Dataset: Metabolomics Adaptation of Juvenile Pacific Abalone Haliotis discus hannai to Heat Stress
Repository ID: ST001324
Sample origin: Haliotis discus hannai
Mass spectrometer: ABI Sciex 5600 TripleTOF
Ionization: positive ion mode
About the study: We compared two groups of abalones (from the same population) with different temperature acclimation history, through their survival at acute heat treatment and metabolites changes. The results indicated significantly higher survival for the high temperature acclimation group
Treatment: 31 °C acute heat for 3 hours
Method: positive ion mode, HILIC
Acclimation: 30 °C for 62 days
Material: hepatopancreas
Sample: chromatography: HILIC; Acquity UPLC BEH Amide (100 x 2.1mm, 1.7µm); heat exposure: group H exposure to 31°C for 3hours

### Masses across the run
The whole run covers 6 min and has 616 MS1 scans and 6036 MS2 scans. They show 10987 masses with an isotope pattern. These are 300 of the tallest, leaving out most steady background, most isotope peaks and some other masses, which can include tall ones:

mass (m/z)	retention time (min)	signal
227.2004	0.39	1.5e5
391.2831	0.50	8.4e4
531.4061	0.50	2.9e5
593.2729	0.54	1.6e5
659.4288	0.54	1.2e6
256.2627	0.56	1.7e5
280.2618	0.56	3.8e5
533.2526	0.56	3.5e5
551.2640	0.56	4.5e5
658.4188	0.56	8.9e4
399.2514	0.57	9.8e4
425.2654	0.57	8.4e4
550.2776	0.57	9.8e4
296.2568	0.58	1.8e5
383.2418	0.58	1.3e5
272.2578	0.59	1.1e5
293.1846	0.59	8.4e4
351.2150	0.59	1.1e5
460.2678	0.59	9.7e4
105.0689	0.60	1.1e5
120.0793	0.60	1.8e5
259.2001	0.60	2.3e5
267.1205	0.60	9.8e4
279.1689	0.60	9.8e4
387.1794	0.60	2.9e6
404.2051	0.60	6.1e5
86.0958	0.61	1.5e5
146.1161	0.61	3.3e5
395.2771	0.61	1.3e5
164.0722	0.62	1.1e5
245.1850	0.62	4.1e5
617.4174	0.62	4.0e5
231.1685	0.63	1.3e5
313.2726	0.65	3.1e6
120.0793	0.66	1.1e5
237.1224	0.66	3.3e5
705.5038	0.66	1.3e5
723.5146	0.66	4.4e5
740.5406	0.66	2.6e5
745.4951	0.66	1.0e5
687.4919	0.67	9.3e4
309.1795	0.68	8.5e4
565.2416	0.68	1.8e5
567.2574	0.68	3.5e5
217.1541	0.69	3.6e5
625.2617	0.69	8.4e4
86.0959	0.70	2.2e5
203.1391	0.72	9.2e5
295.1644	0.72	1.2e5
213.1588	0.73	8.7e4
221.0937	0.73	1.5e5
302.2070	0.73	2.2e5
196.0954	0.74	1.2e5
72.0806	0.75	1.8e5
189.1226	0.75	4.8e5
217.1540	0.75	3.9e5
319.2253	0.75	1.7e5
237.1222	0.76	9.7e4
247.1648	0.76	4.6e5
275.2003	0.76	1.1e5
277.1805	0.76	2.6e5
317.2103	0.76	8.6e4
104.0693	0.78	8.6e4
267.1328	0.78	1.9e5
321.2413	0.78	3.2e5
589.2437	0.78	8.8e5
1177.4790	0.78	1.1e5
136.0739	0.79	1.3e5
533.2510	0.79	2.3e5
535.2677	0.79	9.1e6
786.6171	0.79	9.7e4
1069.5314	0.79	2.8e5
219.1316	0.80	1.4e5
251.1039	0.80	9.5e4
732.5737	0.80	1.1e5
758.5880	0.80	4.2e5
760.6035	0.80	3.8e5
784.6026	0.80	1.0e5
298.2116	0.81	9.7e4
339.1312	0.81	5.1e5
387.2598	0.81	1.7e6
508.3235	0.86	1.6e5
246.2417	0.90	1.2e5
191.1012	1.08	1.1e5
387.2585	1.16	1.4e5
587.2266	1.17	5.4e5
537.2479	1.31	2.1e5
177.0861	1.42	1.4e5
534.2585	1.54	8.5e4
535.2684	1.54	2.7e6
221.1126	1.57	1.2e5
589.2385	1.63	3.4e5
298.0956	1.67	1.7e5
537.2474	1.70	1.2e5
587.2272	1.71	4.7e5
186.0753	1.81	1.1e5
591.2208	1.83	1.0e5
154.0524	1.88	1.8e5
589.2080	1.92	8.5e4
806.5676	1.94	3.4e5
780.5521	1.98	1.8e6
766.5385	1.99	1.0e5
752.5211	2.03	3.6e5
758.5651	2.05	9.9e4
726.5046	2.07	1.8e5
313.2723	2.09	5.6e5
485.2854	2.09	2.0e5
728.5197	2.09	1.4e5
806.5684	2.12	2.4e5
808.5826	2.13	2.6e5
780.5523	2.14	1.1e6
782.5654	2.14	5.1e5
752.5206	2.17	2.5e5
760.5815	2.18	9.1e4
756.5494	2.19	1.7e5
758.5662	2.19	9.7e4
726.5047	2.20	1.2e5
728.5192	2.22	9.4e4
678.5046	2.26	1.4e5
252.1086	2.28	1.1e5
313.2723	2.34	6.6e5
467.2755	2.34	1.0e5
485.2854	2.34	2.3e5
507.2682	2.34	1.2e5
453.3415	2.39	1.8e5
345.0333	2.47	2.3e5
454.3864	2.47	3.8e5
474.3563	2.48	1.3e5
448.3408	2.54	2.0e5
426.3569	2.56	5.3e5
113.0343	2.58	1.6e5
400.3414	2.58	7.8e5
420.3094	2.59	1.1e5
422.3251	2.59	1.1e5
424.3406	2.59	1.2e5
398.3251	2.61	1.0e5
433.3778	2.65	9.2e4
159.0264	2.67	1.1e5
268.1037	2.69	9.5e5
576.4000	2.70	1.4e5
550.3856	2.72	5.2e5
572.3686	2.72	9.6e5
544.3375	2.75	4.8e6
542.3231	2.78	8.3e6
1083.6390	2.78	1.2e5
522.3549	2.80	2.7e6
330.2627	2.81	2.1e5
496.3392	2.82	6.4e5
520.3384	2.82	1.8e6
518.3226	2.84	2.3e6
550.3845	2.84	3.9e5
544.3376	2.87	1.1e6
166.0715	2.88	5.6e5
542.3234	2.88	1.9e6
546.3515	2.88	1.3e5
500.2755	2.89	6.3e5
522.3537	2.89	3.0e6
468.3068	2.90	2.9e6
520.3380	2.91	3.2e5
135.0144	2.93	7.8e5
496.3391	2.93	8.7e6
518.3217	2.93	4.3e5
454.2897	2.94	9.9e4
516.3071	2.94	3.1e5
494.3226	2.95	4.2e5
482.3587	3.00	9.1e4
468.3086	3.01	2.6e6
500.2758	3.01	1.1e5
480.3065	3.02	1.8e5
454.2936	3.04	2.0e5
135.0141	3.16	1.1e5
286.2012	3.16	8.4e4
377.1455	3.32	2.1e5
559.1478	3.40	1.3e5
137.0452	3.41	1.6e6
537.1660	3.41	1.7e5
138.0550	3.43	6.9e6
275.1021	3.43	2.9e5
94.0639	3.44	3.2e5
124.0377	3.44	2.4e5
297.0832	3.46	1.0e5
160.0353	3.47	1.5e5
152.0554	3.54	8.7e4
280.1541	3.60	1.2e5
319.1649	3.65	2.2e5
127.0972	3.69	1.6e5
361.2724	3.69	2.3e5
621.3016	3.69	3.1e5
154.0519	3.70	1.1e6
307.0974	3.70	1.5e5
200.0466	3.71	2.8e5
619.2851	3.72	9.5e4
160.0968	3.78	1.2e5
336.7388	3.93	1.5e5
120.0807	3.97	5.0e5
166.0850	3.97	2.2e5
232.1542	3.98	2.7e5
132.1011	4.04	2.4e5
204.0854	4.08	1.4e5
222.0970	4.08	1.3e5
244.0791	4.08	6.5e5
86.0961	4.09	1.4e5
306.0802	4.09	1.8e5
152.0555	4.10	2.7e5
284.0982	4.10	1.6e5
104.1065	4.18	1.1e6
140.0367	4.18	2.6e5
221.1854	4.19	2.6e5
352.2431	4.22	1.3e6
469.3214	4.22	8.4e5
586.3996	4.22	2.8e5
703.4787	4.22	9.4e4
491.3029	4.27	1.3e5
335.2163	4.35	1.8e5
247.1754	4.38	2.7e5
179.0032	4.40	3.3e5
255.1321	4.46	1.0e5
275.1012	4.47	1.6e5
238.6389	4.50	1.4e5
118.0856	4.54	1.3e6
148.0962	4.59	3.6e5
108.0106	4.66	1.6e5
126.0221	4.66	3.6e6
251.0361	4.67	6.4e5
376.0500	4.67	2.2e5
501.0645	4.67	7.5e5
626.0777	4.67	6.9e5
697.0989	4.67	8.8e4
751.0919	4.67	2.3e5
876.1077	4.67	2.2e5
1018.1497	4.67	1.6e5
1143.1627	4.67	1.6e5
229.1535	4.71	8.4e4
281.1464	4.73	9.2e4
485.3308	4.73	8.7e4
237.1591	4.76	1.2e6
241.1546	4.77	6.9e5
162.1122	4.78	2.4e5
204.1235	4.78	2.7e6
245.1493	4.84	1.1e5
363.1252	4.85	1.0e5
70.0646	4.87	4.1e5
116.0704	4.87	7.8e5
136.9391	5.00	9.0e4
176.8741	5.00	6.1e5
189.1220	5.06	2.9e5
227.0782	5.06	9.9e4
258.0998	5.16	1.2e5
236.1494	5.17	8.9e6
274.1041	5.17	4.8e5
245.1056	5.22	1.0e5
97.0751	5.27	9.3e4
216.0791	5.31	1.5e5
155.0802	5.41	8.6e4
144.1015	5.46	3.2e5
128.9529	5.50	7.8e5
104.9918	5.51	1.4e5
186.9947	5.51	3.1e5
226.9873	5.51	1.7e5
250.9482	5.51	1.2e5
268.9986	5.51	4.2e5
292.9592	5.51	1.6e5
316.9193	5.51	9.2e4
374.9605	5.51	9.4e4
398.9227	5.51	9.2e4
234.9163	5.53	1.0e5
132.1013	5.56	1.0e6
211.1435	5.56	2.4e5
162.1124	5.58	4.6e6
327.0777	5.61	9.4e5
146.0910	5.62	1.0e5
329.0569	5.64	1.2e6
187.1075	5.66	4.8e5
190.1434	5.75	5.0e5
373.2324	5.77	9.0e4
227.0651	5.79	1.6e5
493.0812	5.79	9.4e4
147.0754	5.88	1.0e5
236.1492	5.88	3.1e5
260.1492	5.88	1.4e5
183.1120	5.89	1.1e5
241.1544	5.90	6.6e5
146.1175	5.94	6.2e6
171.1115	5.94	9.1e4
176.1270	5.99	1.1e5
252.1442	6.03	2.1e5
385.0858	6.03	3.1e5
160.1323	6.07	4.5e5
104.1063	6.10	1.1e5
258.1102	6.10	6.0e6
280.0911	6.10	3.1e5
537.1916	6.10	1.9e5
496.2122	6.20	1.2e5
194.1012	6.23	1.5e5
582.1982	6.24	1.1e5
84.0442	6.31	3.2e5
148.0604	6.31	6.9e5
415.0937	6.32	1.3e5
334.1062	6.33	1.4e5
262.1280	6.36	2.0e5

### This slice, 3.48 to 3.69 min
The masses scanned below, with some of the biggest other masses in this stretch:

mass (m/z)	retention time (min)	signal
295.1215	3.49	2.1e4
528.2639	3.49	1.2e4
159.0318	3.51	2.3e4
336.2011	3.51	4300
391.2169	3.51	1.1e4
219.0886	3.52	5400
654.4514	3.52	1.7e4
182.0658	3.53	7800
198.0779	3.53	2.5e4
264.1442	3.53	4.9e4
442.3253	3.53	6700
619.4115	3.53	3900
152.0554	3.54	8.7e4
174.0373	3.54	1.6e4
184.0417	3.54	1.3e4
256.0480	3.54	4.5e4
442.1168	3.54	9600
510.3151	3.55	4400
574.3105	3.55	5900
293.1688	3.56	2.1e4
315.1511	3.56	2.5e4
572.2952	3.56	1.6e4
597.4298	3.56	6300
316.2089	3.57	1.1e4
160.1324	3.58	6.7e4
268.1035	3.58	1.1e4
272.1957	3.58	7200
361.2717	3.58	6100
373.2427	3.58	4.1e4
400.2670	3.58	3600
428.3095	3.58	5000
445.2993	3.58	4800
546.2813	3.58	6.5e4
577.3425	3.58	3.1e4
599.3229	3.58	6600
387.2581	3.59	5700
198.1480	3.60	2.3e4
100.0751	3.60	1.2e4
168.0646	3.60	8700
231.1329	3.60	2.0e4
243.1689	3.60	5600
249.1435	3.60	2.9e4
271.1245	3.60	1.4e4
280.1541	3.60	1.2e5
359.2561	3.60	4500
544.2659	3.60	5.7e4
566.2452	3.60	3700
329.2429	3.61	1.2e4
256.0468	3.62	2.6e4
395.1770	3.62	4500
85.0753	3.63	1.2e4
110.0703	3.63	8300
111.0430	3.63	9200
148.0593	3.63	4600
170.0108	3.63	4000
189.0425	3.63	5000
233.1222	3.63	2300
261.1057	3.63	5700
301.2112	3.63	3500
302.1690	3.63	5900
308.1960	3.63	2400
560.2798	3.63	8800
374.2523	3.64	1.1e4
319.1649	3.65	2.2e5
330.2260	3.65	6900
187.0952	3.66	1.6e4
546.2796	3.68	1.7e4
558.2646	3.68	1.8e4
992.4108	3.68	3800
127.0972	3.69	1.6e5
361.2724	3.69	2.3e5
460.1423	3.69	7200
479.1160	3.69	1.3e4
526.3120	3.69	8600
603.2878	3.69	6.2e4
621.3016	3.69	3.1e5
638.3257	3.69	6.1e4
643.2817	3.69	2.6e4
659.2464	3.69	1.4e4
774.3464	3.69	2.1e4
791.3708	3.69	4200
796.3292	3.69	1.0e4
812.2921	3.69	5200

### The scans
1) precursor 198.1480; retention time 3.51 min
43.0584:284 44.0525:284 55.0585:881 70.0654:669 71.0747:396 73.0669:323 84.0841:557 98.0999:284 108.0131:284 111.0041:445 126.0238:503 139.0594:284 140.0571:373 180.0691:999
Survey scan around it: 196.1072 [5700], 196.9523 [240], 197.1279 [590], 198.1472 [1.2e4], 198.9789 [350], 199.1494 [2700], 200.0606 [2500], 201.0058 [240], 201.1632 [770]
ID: Tentative composition C11H20NO2+. Some main peaks are unassigned, so the spectrum may be mixed.

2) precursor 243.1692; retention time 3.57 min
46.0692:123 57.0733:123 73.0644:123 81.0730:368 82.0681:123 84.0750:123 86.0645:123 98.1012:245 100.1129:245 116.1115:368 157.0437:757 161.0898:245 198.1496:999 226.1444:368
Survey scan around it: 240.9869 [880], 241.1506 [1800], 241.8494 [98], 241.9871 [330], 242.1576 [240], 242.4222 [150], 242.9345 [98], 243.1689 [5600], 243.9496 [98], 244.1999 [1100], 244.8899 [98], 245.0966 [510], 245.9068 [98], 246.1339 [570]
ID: Tentative composition C12H23N2O3+. Some main peaks are unassigned, so the spectrum may be mixed.

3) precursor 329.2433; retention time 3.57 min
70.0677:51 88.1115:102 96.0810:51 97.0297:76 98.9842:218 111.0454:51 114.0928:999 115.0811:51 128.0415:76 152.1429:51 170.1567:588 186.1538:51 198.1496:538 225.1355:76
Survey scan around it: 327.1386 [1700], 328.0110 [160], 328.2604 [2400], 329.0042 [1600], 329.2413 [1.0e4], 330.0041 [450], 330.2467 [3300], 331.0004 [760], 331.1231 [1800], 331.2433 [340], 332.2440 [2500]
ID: C17H33N2O4+; most likely C17H32N2O4 as [M+H]+. No structure assigned. Class: Fatty Acyls.
Fragment ions:
  88.1115 = C5H14N+
  96.0810 = C6H10N+
  97.0297 = C5H5O2+
  111.0454 = C6H7O2+
  114.0928 = C6H12NO+
  170.1567 = C10H20NO+ loss of C7H13NO3
  198.1496 = C11H20NO2+ loss of C6H13NO2
Ranked candidates for C17H32N2O4 [M+H]+:
  CCCCCNC(=O)CCCCC(=O)NCCCCCC(=O)O (in silico) 21%
  none of these 79%

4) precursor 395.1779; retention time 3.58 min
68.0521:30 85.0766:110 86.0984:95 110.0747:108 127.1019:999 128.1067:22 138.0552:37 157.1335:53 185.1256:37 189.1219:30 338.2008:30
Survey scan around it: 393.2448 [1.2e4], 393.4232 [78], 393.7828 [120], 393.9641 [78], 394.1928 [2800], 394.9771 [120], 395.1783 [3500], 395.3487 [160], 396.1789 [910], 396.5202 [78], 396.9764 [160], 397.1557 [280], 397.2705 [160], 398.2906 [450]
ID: Small ions: 86.0984 C5H12N+, 85.0766 C4H9N2+. Formula: undetermined. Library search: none.

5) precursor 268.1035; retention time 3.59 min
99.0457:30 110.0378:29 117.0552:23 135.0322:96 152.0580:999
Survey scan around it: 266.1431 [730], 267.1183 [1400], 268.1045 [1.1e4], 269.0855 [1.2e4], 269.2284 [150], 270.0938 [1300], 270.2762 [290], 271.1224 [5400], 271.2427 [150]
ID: Level 2: 2'-Deoxyguanosine | C10H13N5O4 | [M+H]+ | Nc1nc(=O)c2ncn(C3CC(O)C(CO)O3)c2[nH]1.
Fragment ions:
  99.0457 = C5H7O2+ loss of C5H7N5O2
  117.0552 = C5H9O3+ loss of C5H5N5O
  135.0322 = C5H3N4O+ loss of C5H11NO3
  152.0580 = C5H6N5O+ protonated guanine

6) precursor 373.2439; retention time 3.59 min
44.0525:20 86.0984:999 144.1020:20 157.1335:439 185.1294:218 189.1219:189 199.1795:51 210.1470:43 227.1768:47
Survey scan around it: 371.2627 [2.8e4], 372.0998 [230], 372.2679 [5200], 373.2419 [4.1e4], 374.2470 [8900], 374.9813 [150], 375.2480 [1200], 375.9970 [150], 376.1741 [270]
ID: C17H33N4O5+; most likely C17H32N4O5 as [M+H]+. No structure assigned. Class: Polypeptides.
Fragment ions:
  86.0984 = C5H12N+
  157.1335 = C8H17N2O+
  185.1294 = C9H17N2O2+ loss of C8H16N2O3
  210.1470 = C7H20N3O4+ loss of C10H13NO
  227.1768 = C12H23N2O2+ loss of C5H10N2O3

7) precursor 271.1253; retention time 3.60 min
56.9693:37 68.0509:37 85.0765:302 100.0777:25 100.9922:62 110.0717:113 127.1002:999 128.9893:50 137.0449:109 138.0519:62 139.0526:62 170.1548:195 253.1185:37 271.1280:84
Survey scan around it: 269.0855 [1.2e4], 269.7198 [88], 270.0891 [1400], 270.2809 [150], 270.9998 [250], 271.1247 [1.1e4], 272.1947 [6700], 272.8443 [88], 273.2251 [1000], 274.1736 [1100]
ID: C10H20N2NaO5+; most likely C10H20N2O5 as [M+Na]+. No structure assigned. This ion alone may not settle the call.
Fragment ions:
  85.0765 = C4H9N2+ loss of C6H11NaO5
  137.0449 = C4H9O5+ loss of C6H11N2Na
  271.1280 = C10H20N2NaO5+ (precursor)

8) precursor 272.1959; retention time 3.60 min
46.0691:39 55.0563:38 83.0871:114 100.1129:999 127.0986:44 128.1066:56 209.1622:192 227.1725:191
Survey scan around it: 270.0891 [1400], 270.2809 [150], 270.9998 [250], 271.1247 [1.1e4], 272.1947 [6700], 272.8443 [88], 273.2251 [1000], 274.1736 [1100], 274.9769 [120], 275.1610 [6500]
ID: Small ions: 100.1129 C6H14N+, 83.0871 C6H11+. Candidate ion formulas, none certain: C13H26N3O3+, score 0.19. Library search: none.

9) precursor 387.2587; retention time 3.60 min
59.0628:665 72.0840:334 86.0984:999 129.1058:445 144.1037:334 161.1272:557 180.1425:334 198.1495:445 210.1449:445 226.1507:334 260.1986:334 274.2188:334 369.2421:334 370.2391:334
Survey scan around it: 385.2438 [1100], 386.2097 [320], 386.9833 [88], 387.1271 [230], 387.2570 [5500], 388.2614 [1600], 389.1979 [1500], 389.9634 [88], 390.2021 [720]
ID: Tentative composition C18H35N4O5+. The call may need more than this one scan.

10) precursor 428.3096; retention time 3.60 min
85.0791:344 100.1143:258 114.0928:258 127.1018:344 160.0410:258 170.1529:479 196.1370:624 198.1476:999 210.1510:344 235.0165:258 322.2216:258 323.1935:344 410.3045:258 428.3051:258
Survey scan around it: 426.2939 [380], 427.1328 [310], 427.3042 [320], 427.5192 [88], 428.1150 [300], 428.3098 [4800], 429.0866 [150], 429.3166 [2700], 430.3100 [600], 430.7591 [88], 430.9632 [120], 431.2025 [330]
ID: Losses from the precursor: H2O to 410.3045. Small ions: 100.1143 C6H14N+. Formula: undetermined. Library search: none.

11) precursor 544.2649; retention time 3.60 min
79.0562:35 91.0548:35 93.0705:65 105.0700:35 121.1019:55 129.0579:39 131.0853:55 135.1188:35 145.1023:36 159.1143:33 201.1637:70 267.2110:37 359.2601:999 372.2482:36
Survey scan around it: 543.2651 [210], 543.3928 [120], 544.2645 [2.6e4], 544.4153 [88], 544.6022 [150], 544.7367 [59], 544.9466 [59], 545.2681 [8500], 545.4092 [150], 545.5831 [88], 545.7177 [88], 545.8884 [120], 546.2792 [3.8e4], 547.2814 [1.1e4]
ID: Ion formula C26H43NO9P+; adduct and structure open. Class: Glycerophospholipids. A better scan would help confirm this.
Fragment ions:
  93.0705 = C7H9+
  121.1019 = C9H13+
  131.0853 = C10H11+
  201.1637 = C15H21+
  359.2601 = C23H35O3+ loss of C3H8NO6P

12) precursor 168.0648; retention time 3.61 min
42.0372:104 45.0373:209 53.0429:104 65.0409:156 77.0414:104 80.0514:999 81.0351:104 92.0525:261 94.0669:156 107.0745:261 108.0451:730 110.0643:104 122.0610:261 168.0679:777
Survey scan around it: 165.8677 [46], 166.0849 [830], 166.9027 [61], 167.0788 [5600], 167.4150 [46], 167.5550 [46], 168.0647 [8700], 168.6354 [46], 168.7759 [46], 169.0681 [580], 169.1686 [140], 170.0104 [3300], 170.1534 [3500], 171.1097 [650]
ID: Ion formula C8H10NO3+; adduct and structure open.
Fragment ions:
  80.0514 = C5H6N+ loss of C3H4O3
  81.0351 = C5H5O+ loss of C3H5NO2
  94.0669 = C6H8N+ loss of C2H2O3
  108.0451 = C6H6NO+ loss of C2H4O2
  122.0610 = C7H8NO+ loss of CH2O2
  168.0679 = C8H10NO3+ (precursor)

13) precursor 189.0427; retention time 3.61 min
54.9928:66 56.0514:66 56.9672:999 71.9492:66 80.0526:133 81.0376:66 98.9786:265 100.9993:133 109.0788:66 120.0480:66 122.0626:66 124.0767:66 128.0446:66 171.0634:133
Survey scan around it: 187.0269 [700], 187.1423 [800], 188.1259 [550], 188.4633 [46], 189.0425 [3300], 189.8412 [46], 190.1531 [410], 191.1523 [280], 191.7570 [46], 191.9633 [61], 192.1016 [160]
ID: Small ions: 56.0514 C3H6N+. Formula: undetermined. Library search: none.

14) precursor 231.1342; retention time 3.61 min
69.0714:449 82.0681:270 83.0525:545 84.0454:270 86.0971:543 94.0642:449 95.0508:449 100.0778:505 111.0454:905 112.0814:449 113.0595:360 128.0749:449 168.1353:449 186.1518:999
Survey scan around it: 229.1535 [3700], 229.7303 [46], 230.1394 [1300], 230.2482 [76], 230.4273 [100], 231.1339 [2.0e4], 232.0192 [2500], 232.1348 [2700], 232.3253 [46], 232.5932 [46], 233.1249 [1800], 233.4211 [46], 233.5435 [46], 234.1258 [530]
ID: Tentative composition C10H19N2O4+. This ion alone may not settle the call. Some main peaks are unassigned, so the spectrum may be mixed.

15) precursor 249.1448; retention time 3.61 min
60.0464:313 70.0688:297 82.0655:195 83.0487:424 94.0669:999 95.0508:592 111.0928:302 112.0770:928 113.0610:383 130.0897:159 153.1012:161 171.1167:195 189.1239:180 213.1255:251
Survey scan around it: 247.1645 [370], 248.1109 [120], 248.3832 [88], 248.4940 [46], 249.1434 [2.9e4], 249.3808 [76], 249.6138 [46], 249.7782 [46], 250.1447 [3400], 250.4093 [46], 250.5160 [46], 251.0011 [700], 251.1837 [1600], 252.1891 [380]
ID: Comes out with scan 7, and the two masses fit one molecule, C10H20N2O5, as [M+Na]+ there and [M+H]+ here. That would make the ion C10H21N2O5+.
Fragment ions:
  60.0464 = C2H6NO+ loss of C8H15NO4
  82.0655 = C5H8N+ loss of C5H13NO5
  83.0487 = C5H7O+ loss of C5H14N2O4
  94.0669 = C6H8N+
  95.0508 = C6H7O+
  111.0928 = C6H11N2+ loss of C4H10O5
  112.0770 = C6H10NO+ loss of C4H11NO4
  113.0610 = C6H9O2+ loss of C4H12N2O3
  189.1239 = C8H17N2O3+ loss of C2H4O2
  213.1255 = C10H17N2O3+ loss of 2 H2O

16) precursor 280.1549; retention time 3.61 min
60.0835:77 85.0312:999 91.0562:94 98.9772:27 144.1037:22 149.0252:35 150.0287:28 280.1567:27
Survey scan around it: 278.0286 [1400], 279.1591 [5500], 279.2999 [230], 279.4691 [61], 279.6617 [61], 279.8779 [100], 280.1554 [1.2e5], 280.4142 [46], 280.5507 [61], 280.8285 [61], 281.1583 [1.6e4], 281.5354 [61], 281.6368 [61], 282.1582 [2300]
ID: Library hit: Phenylacetyl-carnitine; C15H22NO4; [M]+; C[N+](C)(C)CC(CC(=O)O)OC(=O)Cc1ccccc1. Isomers are not excluded.
Fragment ions:
  91.0562 = C7H7+ benzyl/tropylium
  144.1037 = C7H14NO2+ loss of C8H8O2
  280.1567 = C15H22NO4+ (precursor)

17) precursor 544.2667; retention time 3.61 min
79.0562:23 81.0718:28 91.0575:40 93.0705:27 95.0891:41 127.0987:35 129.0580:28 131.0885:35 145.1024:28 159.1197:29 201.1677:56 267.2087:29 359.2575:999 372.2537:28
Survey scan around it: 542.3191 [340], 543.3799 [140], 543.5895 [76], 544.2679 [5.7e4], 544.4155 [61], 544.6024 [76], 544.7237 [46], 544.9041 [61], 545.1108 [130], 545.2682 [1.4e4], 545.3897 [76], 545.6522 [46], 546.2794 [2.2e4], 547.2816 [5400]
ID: Ion formula C26H43NO9P+; adduct and structure open. Class: Glycerophospholipids.
Fragment ions:
  359.2575 = C23H35O3+ loss of C3H8NO6P

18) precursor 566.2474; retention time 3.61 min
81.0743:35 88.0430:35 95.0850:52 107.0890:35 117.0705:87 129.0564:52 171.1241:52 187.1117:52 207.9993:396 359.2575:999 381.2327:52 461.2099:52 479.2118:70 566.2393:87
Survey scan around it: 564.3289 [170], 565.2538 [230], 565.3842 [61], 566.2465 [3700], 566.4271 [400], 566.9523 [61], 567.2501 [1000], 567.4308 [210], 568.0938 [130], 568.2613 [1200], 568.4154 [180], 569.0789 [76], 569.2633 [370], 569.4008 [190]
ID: Tentatively the lipid LPS 20:5 (C26H42NO9P, [M+Na]+). This ion alone may not settle the call.
Fragment ions:
  117.0705 = C9H9+
  129.0564 = C6H9O3+
  207.9993 = C3H8NNaO6P+

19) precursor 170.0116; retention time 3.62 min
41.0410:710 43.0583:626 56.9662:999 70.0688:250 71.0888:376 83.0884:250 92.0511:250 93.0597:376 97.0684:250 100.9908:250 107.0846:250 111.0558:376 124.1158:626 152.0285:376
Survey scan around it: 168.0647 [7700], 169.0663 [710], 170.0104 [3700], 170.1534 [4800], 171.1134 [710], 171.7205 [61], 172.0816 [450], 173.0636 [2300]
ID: Formula: undetermined. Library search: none. The spectrum may be mixed.

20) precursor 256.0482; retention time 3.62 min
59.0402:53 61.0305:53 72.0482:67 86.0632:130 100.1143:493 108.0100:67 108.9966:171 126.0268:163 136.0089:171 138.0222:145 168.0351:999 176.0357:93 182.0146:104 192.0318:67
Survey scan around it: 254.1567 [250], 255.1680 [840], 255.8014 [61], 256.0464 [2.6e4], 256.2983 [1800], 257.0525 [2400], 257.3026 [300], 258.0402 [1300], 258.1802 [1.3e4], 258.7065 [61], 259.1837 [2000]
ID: Reads as calcium adduct ion (CaC9H14NO5+).

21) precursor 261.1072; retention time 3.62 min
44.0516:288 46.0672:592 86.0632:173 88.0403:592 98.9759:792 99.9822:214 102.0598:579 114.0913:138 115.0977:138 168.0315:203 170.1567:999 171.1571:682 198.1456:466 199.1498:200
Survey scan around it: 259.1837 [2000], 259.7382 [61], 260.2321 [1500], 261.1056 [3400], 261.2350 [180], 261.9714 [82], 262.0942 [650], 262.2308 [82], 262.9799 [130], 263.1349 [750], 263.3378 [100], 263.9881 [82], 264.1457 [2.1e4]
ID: Small ions: 88.0403 C3H6NO2+. Formula: undetermined. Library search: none.

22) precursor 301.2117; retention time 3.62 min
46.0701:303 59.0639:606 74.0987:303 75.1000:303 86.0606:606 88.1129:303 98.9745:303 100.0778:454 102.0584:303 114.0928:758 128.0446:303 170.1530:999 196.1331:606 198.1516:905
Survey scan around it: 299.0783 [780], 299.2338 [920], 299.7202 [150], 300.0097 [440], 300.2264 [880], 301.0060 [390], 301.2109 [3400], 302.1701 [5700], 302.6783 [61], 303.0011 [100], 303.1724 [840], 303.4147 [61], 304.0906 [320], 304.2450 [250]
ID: Small ions: 100.0778 C5H10NO+, 88.1129 C5H14N+, 86.0606 C4H8NO+. Formula: undetermined. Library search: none.

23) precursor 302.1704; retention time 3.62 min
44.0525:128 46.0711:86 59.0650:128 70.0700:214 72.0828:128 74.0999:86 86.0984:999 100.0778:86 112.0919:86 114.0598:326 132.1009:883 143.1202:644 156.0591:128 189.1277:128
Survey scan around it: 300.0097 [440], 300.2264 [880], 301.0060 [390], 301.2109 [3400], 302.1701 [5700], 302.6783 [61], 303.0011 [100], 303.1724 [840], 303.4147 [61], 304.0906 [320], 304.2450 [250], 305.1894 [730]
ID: Tentative composition C13H24N3O5+. The call may need more than this one scan.
Fragment ions:
  72.0828 = C4H10N+
  86.0984 = C5H12N+
  100.0778 = C5H10NO+
  143.1202 = C7H15N2O+ loss of C6H9NO4
Ranked candidates for C13H23N3O5 [M+H]+:
  Pro-Val-Ser, CC(C)C(NC(=O)C1CCCN1)C(=O)NC(CO)C(=O)O 32%
  none of these 68%

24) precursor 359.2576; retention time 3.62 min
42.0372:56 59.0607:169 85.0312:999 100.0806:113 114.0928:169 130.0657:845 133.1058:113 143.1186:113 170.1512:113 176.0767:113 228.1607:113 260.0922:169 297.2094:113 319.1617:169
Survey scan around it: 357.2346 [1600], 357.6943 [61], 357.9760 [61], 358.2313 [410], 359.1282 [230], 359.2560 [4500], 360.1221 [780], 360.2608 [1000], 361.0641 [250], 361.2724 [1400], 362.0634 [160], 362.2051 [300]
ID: Appears at about the same time as scan 17, which has this ion among its fragments, so it may be a piece formed before the scan. Without that clue: Ion formula C23H35O3+; adduct and structure open. A better scan would help confirm this. Some main peaks are unassigned, so the spectrum may be mixed.

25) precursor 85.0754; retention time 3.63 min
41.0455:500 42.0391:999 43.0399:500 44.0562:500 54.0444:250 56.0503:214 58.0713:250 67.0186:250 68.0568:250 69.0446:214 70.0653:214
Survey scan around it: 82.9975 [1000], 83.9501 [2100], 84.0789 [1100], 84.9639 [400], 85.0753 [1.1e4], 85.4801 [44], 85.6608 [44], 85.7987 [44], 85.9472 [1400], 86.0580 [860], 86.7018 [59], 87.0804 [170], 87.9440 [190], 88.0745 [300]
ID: Elutes with scan 7, which has this ion among its fragments, so it may be a piece broken off in the ion source. From this scan alone: Possibly a dimer of the ion at 43.0399. Small ions: 70.0653 C4H8N+, 69.0446 C3H5N2+, 56.0503 C3H6N+. Formula: undetermined. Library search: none.

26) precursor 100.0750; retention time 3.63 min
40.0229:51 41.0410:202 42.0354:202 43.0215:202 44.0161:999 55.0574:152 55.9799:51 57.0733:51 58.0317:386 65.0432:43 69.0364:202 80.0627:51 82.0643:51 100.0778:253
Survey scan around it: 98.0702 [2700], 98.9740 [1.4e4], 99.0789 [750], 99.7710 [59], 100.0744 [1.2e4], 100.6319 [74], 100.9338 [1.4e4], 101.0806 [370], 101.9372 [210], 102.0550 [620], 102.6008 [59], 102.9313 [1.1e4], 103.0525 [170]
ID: Tentative composition C5H10NO+. A better scan would help confirm this. Some main peaks are unassigned, so the spectrum may be mixed.

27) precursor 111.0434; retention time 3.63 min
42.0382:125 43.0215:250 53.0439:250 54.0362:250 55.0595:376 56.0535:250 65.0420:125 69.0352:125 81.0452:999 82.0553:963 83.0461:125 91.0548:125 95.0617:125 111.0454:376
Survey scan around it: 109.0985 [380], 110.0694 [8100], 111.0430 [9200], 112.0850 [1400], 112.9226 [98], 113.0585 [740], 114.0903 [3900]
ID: Tentative composition C6H7O2+. This ion alone may not settle the call. Some main peaks are unassigned, so the spectrum may be mixed.

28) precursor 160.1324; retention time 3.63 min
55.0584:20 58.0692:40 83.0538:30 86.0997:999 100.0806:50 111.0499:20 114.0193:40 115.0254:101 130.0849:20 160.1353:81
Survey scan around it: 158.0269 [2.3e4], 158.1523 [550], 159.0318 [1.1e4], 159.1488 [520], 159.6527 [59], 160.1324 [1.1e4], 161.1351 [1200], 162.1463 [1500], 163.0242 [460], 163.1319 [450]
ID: Tentative composition C8H18NO2+. A better scan would help confirm this. Some main peaks are unassigned, so the spectrum may be mixed.

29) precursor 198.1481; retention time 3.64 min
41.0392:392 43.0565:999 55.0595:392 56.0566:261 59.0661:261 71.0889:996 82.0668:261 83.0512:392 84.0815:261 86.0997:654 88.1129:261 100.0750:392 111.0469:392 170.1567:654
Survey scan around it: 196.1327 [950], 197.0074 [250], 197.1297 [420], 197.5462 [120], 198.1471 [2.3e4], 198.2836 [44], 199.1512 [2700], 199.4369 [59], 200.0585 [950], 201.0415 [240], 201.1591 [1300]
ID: Tentative composition C11H20NO2+. Some main peaks are unassigned, so the spectrum may be mixed.

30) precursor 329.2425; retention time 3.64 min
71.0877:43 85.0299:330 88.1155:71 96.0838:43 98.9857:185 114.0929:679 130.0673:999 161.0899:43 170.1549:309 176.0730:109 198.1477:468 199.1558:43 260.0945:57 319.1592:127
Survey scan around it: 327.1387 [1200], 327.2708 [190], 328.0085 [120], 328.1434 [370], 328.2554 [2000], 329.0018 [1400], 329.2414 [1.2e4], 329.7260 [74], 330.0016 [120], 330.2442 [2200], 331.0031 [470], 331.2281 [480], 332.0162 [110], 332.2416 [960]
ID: C17H33N2O4+; most likely C17H32N2O4 as [M+H]+. No structure assigned. Class: Fatty Acyls. A better scan would help confirm this.
Fragment ions:
  85.0299 = C4H5O2+
  114.0929 = C6H12NO+
  130.0673 = C9H8N+
  170.1549 = C10H20NO+ loss of C7H13NO3
  176.0730 = C10H10NO2+
Ranked candidates for C17H32N2O4 [M+H]+:
  CCCCCNC(=O)CCCCC(=O)NCCCCCC(=O)O (in silico) 19%
  none of these 81%

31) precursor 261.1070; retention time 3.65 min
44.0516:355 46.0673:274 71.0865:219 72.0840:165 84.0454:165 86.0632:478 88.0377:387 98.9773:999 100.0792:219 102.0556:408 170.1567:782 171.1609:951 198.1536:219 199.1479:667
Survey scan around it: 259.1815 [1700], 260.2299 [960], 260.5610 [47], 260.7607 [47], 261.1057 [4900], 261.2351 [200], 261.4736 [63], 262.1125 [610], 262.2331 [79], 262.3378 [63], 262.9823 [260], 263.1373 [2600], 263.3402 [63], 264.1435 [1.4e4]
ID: Small ions: 102.0556 C4H8NO2+, 84.0454 C4H6NO+, 71.0865 C5H11+. Formula: undetermined. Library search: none.

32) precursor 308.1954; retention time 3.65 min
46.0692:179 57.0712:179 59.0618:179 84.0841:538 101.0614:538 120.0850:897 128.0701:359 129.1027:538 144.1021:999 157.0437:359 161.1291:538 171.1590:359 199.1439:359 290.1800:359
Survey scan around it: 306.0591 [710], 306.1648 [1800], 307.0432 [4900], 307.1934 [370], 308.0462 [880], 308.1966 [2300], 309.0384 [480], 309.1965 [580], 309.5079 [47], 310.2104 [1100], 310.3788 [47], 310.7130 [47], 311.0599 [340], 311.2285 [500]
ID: Small ions: 59.0618 C2H7N2+, 57.0712 C4H9+. Formula: undetermined. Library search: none.

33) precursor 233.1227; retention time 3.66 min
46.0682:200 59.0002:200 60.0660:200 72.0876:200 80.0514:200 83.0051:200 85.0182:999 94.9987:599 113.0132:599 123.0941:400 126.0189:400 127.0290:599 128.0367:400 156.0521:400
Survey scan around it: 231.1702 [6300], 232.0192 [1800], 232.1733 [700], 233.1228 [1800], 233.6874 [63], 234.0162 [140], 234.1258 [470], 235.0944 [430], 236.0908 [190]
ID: Formula: undetermined. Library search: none.

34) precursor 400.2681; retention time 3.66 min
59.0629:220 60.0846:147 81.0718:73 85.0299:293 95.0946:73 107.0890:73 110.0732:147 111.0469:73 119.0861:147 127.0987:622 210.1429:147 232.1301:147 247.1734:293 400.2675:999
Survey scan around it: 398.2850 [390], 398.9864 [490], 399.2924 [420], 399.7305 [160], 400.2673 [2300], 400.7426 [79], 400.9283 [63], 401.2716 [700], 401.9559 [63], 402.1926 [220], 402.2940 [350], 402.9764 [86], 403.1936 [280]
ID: Small ions: 85.0299 C4H5O2+, 81.0718 C6H9+. Formula: undetermined. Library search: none.

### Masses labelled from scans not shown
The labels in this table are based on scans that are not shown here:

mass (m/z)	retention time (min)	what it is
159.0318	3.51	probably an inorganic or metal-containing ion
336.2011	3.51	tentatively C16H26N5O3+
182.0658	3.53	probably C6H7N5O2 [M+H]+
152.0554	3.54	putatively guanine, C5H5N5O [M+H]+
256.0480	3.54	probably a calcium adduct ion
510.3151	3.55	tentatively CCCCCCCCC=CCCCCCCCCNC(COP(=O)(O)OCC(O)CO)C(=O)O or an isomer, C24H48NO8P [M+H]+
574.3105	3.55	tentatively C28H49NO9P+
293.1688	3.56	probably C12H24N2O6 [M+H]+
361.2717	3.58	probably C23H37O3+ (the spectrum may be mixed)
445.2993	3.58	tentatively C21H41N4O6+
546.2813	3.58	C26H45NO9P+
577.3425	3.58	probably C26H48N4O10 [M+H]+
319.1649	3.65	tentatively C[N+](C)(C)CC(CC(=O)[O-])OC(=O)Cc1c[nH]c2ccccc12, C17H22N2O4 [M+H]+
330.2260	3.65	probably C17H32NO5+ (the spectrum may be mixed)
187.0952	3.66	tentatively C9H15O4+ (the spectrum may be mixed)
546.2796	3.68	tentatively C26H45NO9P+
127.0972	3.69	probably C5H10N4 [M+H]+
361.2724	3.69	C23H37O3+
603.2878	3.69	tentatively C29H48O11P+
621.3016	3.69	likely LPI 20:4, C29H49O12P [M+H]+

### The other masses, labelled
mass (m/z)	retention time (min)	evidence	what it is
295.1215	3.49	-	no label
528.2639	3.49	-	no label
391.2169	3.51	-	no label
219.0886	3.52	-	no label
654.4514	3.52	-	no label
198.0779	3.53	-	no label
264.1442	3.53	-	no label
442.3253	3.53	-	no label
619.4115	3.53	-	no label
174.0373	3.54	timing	probably [M+Na]+ of the molecule that gives 152.0554 (putatively guanine)
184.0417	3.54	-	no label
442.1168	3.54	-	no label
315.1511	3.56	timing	probably [M+Na]+ of the molecule that gives 293.1688 (C12H24N2O6)
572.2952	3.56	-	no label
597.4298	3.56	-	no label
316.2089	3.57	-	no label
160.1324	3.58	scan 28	tentatively C8H18NO2+ (the spectrum may be mixed)
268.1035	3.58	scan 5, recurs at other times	putatively 2'-Deoxyguanosine, C10H13N5O4 [M+H]+ (perhaps background, or a peak's tail)
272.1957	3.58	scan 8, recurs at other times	no label (perhaps background, or a peak's tail)
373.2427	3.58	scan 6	probably C17H32N4O5 [M+H]+
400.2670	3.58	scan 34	no label
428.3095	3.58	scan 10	no label
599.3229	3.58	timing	probably [M+Na]+ of the molecule that gives 577.3425 (C26H48N4O10)
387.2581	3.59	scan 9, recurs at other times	tentatively C18H35N4O5+ (perhaps background, or a peak's tail)
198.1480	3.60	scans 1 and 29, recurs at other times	tentatively C11H20NO2+ (the spectrum may be mixed) (perhaps background, or a peak's tail)
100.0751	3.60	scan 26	tentatively C5H10NO+ (the spectrum may be mixed)
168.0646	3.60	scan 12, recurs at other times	C8H10NO3+ (perhaps background, or a peak's tail)
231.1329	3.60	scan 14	tentatively C10H19N2O4+ (the spectrum may be mixed)
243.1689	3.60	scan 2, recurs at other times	tentatively C12H23N2O3+ (the spectrum may be mixed) (perhaps background, or a peak's tail)
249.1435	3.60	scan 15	probably C10H20N2O5 [M+H]+
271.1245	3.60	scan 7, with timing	probably [M+Na]+ of the molecule that gives 249.1435 (C10H20N2O5)
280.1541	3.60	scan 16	putatively Phenylacetyl-carnitine, C15H22NO4 [M]+
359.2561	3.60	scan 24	probably C23H35O3+ (the spectrum may be mixed)
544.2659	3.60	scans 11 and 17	probably C26H43NO9P+
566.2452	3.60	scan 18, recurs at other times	tentatively LPS 20:5, C26H42NO9P [M+Na]+ (perhaps background, or a peak's tail)
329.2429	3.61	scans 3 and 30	probably C17H32N2O4 [M+H]+
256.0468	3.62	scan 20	probably a calcium adduct ion
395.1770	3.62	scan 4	no label
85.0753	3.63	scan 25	no label
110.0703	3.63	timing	probably [M+H-NH3]+ of the molecule that gives 127.0972 (C5H10N4)
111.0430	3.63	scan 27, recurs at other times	tentatively C6H7O2+ (the spectrum may be mixed) (perhaps background, or a peak's tail)
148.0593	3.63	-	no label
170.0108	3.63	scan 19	no label
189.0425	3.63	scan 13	no label
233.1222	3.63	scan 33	no label
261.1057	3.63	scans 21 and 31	no label
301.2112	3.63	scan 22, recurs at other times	no label (perhaps background, or a peak's tail)
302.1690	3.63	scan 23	tentatively C13H24N3O5+
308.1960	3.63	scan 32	no label
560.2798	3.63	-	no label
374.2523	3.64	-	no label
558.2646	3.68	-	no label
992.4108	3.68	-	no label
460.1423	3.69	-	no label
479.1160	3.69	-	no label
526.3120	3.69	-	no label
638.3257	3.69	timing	probably [M+NH4]+ of the molecule that gives 621.3016 (likely LPI 20:4)
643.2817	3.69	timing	probably [M+Na]+ of the molecule that gives 621.3016 (likely LPI 20:4)
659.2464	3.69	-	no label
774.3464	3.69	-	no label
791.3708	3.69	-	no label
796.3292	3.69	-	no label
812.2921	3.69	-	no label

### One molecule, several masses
- At 3.54 min, 2 masses probably come from one molecule, putatively guanine (C5H5N5O): 152.0554 [M+H]+ and 174.0373 [M+Na]+.
- At 3.56 min, 2 masses probably come from one molecule, C12H24N2O6: 293.1688 [M+H]+ and 315.1511 [M+Na]+.
- At 3.58 min, 2 masses probably come from one molecule, C26H48N4O10: 577.3425 [M+H]+ and 599.3229 [M+Na]+.
- At 3.60 min, 2 masses probably come from one molecule, C10H20N2O5: 249.1435 [M+H]+ and 271.1245 [M+Na]+.
- At 3.69 min, 3 masses probably come from one molecule, likely LPI 20:4 (C29H49O12P): 621.3016 [M+H]+, 643.2817 [M+Na]+ and 638.3257 [M+NH4]+.
- At 3.69 min, 2 masses probably come from one molecule, C5H10N4: 127.0972 [M+H]+ and 110.0703 [M+H-NH3]+.